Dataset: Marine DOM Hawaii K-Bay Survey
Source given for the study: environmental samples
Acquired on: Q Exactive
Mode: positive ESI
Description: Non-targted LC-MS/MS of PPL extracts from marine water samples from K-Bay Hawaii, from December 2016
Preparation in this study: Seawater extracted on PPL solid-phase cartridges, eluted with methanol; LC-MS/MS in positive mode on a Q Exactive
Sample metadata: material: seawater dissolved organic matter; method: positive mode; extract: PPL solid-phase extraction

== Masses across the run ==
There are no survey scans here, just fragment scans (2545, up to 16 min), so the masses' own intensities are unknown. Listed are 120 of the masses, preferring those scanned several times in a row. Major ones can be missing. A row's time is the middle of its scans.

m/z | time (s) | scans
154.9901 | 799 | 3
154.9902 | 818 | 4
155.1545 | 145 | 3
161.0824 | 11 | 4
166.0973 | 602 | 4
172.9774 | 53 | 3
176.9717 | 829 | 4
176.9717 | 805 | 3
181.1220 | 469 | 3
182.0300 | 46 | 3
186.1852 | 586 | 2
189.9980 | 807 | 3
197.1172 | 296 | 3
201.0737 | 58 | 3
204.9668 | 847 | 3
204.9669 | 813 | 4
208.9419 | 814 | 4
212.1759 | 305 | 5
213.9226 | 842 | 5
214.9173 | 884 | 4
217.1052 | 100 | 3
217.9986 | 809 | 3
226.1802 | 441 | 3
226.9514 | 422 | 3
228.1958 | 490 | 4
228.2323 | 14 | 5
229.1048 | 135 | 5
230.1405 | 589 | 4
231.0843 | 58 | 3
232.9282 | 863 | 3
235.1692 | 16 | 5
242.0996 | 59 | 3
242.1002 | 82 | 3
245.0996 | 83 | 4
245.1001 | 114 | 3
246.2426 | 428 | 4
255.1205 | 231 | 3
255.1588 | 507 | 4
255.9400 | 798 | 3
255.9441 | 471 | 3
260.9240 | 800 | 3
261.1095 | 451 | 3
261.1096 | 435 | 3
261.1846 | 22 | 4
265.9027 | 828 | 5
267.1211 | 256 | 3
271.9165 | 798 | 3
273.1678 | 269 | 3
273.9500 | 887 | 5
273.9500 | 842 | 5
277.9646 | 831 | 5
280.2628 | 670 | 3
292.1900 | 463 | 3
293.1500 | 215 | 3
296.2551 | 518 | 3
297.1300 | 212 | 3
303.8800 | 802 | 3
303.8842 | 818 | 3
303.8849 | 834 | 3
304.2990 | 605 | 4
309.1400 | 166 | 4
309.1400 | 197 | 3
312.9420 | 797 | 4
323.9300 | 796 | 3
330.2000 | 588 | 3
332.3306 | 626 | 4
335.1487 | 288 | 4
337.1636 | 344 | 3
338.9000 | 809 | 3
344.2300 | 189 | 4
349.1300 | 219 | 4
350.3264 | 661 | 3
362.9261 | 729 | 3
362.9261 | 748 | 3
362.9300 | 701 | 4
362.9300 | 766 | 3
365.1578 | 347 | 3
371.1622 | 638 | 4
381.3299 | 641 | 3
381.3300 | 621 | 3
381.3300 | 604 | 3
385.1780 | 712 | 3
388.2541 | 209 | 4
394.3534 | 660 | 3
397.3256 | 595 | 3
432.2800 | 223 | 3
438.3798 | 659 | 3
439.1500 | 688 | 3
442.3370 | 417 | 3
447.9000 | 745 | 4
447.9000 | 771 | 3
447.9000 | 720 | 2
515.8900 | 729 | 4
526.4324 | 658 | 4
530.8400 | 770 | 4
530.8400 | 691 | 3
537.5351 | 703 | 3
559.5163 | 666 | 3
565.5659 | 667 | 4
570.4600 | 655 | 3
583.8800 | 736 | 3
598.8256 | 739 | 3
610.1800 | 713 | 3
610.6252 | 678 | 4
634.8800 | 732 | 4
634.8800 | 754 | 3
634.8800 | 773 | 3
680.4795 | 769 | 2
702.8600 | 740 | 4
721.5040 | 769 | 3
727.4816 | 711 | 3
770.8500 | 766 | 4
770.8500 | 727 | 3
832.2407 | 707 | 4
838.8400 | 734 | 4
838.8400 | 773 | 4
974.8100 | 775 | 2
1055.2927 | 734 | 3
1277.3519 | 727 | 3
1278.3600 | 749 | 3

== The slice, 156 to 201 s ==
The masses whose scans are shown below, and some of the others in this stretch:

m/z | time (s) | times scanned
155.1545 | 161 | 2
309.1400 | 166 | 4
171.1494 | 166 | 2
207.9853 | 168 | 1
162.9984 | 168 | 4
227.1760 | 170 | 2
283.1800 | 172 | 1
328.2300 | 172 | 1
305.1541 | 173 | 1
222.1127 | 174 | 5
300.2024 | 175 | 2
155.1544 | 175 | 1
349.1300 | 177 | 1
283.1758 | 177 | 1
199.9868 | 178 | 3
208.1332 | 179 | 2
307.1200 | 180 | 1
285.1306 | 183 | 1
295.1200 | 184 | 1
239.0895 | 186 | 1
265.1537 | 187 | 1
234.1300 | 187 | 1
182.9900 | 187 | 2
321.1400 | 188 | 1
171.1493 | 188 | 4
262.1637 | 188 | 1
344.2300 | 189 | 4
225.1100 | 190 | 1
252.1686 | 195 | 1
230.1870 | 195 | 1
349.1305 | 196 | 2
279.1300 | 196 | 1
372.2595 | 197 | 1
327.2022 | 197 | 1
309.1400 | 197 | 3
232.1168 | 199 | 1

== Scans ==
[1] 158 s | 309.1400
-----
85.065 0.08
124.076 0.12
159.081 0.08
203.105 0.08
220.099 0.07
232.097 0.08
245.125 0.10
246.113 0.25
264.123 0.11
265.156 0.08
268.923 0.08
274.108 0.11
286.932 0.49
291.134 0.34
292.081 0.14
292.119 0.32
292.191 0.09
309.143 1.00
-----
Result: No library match. No confident formula. Mass differences fit CH2O2 + H2O to 245.125.

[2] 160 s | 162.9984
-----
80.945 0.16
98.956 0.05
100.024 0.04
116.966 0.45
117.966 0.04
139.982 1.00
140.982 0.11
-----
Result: Reads as inorganic or metal-containing ion.

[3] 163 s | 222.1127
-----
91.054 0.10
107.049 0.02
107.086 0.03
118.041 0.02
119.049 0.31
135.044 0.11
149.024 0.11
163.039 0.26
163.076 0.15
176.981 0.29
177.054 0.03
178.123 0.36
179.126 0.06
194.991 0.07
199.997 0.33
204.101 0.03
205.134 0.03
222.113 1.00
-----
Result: Ion formula probably C12H16NO3+.
Assigned peaks: m/z 91.054 C7H7+; m/z 107.049 C7H7O+; m/z 107.086 C8H11+; m/z 119.049 C8H7O+; m/z 135.044 C8H7O2+ loss of C4H9NO; m/z 149.024 C8H5O3+ loss of C4H11N; m/z 163.039 C9H7O3+ loss of C3H9N; m/z 163.076 C10H11O2+ loss of C2H5NO; m/z 177.054 C10H9O3+ loss of C2H7N; m/z 178.123 C11H16NO+ loss of CO2; m/z 204.101 C12H14NO2+ loss of H2O; m/z 222.113 C12H16NO3+ (precursor)

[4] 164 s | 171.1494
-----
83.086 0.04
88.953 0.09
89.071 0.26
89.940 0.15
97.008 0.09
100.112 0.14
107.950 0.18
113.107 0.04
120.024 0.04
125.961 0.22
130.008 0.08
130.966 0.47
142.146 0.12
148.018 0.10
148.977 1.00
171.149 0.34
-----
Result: Ion formula probably C9H19N2O+. Much of the strong signal is not assigned to this ion.

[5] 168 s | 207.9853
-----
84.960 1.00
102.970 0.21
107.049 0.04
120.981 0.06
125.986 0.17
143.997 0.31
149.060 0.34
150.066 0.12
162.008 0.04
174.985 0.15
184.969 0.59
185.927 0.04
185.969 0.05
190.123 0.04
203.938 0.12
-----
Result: Reads as inorganic or metal-containing ion.

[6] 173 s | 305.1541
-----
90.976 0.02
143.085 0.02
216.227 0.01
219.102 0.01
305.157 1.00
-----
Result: The ion is C12H26NaO7+. Another ion of the same compound would help confirm this.

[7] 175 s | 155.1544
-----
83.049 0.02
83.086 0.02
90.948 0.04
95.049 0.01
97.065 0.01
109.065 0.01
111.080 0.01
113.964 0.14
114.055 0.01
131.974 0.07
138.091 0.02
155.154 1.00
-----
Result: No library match. No confident formula.

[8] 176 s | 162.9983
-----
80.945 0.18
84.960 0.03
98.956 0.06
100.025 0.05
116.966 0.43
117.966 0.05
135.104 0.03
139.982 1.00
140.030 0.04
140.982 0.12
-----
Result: Reads as inorganic or metal-containing ion.

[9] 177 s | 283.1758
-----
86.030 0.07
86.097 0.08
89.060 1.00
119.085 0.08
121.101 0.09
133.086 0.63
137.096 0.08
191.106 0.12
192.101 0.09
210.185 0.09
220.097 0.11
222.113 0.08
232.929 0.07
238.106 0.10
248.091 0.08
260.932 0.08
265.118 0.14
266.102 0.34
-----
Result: [M+H]+ of C12H26O7; best candidate, uncertain: Hexaethylene glycol, OCCOCCOCCOCCOCCOCCO. A better scan would help confirm this.
Assigned peaks: m/z 89.060 C4H9O2+; m/z 119.085 C9H11+; m/z 121.101 C9H13+; m/z 133.086 C6H13O3+; m/z 137.096 C9H13O+
Chance of each structure for C12H26O7 [M+H]+: Hexaethylene glycol, OCCOCCOCCOCCOCCOCCO, p=0.53; COCC(O)COCCOCCOCC(O)COC, p=0.03; something else, p=0.44

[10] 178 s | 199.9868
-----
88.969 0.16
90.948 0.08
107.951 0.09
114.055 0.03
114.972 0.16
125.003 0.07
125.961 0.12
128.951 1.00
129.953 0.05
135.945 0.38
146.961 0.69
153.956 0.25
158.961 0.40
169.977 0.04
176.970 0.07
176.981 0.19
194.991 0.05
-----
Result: Reads as inorganic or metal-containing ion.

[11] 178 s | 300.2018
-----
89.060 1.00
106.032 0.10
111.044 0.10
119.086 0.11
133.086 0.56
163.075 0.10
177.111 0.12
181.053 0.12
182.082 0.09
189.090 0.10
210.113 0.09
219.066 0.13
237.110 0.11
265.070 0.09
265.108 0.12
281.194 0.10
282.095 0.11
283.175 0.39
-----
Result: Elutes with scan 9, and the two masses fit one molecule, C12H26O7, as [M+H]+ there and [M+NH4]+ here. [M+NH4]+ of C12H26O7, probably Hexaethylene glycol, OCCOCCOCCOCCOCCOCCO. Likely class: Organooxygen compounds.
Assigned peaks: m/z 89.060 C4H9O2+ (*CCOCCO); m/z 111.044 C6H7O2+; m/z 119.086 C9H11+; m/z 133.086 C6H13O3+ (*CCOCCOCCO); m/z 163.075 C10H11O2+; m/z 283.175 C12H27O7+ loss of NH3
Chance of each structure for C12H26O7 [M+NH4]+: Hexaethylene glycol, OCCOCCOCCOCCOCCOCCO, p=0.89; something else, p=0.11

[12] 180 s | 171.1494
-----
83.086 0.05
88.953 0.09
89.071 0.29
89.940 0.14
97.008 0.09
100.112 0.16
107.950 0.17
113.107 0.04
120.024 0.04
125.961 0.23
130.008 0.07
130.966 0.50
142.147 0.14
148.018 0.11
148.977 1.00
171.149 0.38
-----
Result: Ion C9H19N2O+, likely [M+H]+ of C9H18N2O; structure open. Much of the strong signal is not assigned to this ion.

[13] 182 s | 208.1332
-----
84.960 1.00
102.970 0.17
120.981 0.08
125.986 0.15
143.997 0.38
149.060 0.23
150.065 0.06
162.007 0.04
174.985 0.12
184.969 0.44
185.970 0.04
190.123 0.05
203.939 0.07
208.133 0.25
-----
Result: Ion formula probably C12H18NO2+. Much of the strong signal is not assigned to this ion.

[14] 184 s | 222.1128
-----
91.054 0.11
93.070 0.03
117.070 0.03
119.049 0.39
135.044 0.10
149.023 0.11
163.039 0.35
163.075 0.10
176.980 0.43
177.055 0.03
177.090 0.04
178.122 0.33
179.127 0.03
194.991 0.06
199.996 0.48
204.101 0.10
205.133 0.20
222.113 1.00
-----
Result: Ion formula probably C12H16NO3+.
Assigned peaks: m/z 91.054 C7H7+; m/z 93.070 C7H9+; m/z 117.070 C9H9+; m/z 119.049 C8H7O+; m/z 135.044 C8H7O2+ loss of C4H9NO; m/z 149.023 C8H5O3+ loss of C4H11N; m/z 163.039 C9H7O3+ loss of C3H9N; m/z 163.075 C10H11O2+ loss of C2H5NO; m/z 177.055 C10H9O3+ loss of C2H7N; m/z 177.090 C11H13O2+ loss of CH3NO; m/z 178.122 C11H16NO+ loss of CO2; m/z 204.101 C12H14NO2+ loss of H2O; m/z 222.113 C12H16NO3+ (precursor)

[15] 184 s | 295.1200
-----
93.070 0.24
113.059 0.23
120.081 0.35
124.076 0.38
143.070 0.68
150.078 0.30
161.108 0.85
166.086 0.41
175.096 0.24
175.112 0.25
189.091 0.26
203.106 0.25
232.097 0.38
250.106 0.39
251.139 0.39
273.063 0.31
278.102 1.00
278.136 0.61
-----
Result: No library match. No confident formula.

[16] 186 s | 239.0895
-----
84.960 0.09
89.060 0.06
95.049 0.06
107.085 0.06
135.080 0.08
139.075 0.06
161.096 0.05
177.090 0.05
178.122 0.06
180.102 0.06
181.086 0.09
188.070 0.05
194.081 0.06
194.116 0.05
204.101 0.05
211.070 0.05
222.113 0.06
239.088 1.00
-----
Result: Ion formula probably C10H16NaO5+. Another ion of the same compound would help confirm this.

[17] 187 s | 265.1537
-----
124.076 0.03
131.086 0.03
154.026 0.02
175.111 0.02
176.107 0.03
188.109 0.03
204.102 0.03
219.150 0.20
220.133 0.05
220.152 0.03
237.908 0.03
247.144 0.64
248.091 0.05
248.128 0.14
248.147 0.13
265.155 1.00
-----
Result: The ion is C14H21N2O3+.
Assigned peaks: m/z 124.076 C7H10NO+; m/z 131.086 C10H11+; m/z 176.107 C11H14NO+ loss of C3H7NO2; m/z 204.102 C12H14NO2+ loss of C2H7NO; m/z 219.150 C13H19N2O+ loss of CH2O2; m/z 220.133 C13H18NO2+ loss of CH3NO; m/z 247.144 C14H19N2O2+ loss of H2O; m/z 248.128 C14H18NO3+ loss of NH3; m/z 265.155 C14H21N2O3+ (precursor)

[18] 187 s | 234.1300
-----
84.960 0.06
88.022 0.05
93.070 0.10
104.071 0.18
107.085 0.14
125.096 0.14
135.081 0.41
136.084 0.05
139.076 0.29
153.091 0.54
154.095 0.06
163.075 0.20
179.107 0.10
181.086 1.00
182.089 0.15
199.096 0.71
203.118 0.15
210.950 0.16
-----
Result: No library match. No confident formula.

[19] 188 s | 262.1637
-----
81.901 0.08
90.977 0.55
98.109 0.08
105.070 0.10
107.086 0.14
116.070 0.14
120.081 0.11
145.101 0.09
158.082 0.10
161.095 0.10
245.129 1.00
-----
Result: Ion formula probably C12H24NO5+. Another ion of the same compound would help confirm this.

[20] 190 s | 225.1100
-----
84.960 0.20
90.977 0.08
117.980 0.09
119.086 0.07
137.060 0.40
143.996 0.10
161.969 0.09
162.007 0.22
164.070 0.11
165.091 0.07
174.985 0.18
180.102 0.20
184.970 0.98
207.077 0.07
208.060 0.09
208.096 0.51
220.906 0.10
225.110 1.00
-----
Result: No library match. No confident formula.

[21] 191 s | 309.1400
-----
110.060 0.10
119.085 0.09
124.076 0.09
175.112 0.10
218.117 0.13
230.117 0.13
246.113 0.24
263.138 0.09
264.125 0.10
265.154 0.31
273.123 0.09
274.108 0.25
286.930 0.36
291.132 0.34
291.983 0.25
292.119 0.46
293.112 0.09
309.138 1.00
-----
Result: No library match. No confident formula.

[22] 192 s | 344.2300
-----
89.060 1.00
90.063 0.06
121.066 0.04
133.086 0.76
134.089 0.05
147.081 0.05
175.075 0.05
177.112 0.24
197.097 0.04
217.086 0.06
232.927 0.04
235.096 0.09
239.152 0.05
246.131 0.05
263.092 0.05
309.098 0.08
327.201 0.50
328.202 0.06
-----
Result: Best structure, with high confidence: heptaethylene glycol, OCCOCCOCCOCCOCCOCCOCCO (C14H30O8, [M+NH4]+). Likely class: Organooxygen compounds.
Assigned peaks: m/z 89.060 C4H9O2+ (*CCOCCO); m/z 121.066 C8H9O+; m/z 133.086 C6H13O3+ (*CCOCCOCCO); m/z 147.081 C10H11O+; m/z 175.075 C11H11O2+; m/z 177.112 C8H17O4+ (*CCOCCOCCOCCO); m/z 327.201 C14H31O8+ loss of NH3
Chance of each structure for C14H30O8 [M+NH4]+: heptaethylene glycol, OCCOCCOCCOCCOCCOCCOCCO, p=0.93; something else, p=0.07

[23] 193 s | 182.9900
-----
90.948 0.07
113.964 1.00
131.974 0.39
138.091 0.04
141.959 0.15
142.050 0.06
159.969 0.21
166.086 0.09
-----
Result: Reads as inorganic or metal-containing ion. A better scan would help confirm this.

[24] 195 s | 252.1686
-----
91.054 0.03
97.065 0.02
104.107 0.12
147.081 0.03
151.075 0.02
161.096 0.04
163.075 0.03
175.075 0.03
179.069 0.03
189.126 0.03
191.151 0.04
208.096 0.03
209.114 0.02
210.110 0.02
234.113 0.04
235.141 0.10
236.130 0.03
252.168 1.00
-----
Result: The ion is C11H23N3NaO2+. Another ion of the same compound would help confirm this.
Assigned peaks: m/z 91.054 C7H7+; m/z 97.065 C6H9O+; m/z 104.107 C5H14NO+; m/z 191.151 C10H20N2Na+ loss of CH3NO2; m/z 235.141 C11H20N2NaO2+ loss of NH3; m/z 252.168 C11H23N3NaO2+ (precursor)

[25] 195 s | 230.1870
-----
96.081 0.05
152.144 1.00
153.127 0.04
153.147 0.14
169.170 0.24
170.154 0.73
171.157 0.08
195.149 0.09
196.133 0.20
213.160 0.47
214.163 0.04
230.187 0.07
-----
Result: The ion is C11H24N3O2+.
Assigned peaks: m/z 96.081 C6H10N+; m/z 152.144 C10H18N+ loss of CH6N2O2; m/z 169.170 C10H21N2+ loss of CH3NO2; m/z 170.154 C10H20NO+ loss of CH4N2O; m/z 195.149 C11H19N2O+ loss of H2O + NH3; m/z 213.160 C11H21N2O2+ loss of NH3; m/z 230.187 C11H24N3O2+ (precursor)

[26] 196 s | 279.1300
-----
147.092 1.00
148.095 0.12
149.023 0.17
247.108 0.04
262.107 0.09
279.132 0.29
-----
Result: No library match. Formula candidates: C9H19N4O6+, score 0.67. Top candidate: [M+H]+ of C9H18N4O6.

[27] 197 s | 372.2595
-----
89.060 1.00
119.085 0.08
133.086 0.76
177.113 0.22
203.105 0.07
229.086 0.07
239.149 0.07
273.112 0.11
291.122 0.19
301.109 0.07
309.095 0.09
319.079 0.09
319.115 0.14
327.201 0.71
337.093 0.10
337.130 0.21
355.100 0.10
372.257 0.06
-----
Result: Ion C16H38NO8+, likely [M+NH4]+ of C16H34O8; structure open. Likely class: Organooxygen compounds.
Assigned peaks: m/z 89.060 C4H9O2+; m/z 119.085 C9H11+; m/z 133.086 C6H13O3+; m/z 177.113 C8H17O4+; m/z 203.105 C13H15O2+; m/z 239.149 C10H23O6+; m/z 327.201 C14H31O8+ loss of C2H7N; m/z 372.257 C16H38NO8+ (precursor)
Chance of each structure for C16H34O8 [M+NH4]+: CCOCCOCCOCCOCCOCCOCCOCCO, p=0.20; something else, p=0.80

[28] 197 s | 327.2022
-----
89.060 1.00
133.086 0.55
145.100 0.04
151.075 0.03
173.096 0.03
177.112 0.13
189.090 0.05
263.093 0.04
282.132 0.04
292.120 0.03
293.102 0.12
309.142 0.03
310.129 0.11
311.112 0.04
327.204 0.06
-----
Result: Tentatively heptaethylene glycol, OCCOCCOCCOCCOCCOCCOCCO or a related isomer (C14H30O8, [M+H]+).
Assigned peaks: m/z 89.060 C4H9O2+; m/z 133.086 C6H13O3+; m/z 177.112 C8H17O4+; m/z 327.204 C14H31O8+ (precursor)
Chance of each structure for C14H30O8 [M+H]+: heptaethylene glycol, OCCOCCOCCOCCOCCOCCOCCO, p=0.13; something else, p=0.87

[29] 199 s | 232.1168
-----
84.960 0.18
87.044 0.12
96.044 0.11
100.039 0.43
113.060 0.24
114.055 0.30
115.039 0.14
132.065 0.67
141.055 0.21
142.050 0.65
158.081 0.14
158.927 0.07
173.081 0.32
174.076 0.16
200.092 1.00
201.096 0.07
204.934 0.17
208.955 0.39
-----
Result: Ion C10H18NO5+, likely [M+H]+ of C10H17NO5; structure open.
Assigned peaks: m/z 87.044 C4H7O2+; m/z 96.044 C5H6NO+; m/z 100.039 C4H6NO2+; m/z 113.060 C6H9O2+; m/z 114.055 C5H8NO2+; m/z 115.039 C5H7O3+; m/z 132.065 C5H10NO3+; m/z 141.055 C7H9O3+ loss of C3H9NO2; m/z 142.050 C6H8NO3+ loss of C4H10O2; m/z 158.081 C7H12NO3+ loss of C3H6O2; m/z 173.081 C8H13O4+ loss of C2H5NO; m/z 174.076 C7H12NO4+ loss of C3H6O; m/z 200.092 C9H14NO4+ loss of CH4O

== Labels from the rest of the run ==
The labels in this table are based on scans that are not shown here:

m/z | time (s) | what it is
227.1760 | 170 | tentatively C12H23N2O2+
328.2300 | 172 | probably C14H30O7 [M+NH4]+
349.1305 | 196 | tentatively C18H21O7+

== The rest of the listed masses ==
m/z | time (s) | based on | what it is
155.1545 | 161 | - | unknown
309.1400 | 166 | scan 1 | unknown
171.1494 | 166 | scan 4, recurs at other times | tentatively C9H19N2O+ (the spectrum may be mixed) (perhaps background, or a peak's tail)
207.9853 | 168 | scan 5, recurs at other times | probably an inorganic or metal-containing ion (perhaps background, or a peak's tail)
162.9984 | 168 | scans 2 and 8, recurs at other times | probably an inorganic or metal-containing ion (perhaps background, or a peak's tail)
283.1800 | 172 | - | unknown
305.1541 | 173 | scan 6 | probably C12H26NaO7+
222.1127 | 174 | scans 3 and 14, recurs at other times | tentatively C12H16NO3+ (perhaps background, or a peak's tail)
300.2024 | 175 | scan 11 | likely Hexaethylene glycol, C12H26O7 [M+NH4]+, usually a lab contaminant
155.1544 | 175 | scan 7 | unknown
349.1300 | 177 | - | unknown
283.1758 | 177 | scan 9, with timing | probably [M+H]+ of the molecule that gives 300.2024 (likely Hexaethylene glycol), usually a lab contaminant
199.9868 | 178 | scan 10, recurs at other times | probably an inorganic or metal-containing ion (perhaps background, or a peak's tail)
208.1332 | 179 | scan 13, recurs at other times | tentatively C12H18NO2+ (the spectrum may be mixed) (perhaps background, or a peak's tail)
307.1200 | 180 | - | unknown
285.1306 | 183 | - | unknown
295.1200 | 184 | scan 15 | unknown
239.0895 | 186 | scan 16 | tentatively C10H16NaO5+
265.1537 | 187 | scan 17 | C14H21N2O3+
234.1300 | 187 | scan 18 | unknown
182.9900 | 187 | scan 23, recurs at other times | probably an inorganic or metal-containing ion (perhaps background, or a peak's tail)
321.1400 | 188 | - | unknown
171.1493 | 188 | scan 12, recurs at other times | probably C9H18N2O [M+H]+ (the spectrum may be mixed) (perhaps background, or a peak's tail)
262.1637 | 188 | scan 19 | tentatively C12H24NO5+
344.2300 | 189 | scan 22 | heptaethylene glycol, C14H30O8 [M+NH4]+, usually a lab contaminant
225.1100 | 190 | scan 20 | unknown
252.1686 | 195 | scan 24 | probably C11H23N3NaO2+
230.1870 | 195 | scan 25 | C11H24N3O2+
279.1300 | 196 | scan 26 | unknown
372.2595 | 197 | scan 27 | probably C16H34O8 [M+NH4]+
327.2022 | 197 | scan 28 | tentatively heptaethylene glycol or an isomer, C14H30O8 [M+H]+, usually a lab contaminant
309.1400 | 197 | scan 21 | unknown
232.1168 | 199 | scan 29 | probably C10H17NO5 [M+H]+

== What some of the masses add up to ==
- At 175 s, 2 masses probably come from one molecule, likely Hexaethylene glycol (C12H26O7), usually a lab contaminant: 300.2024 [M+NH4]+ and 283.1758 [M+H]+.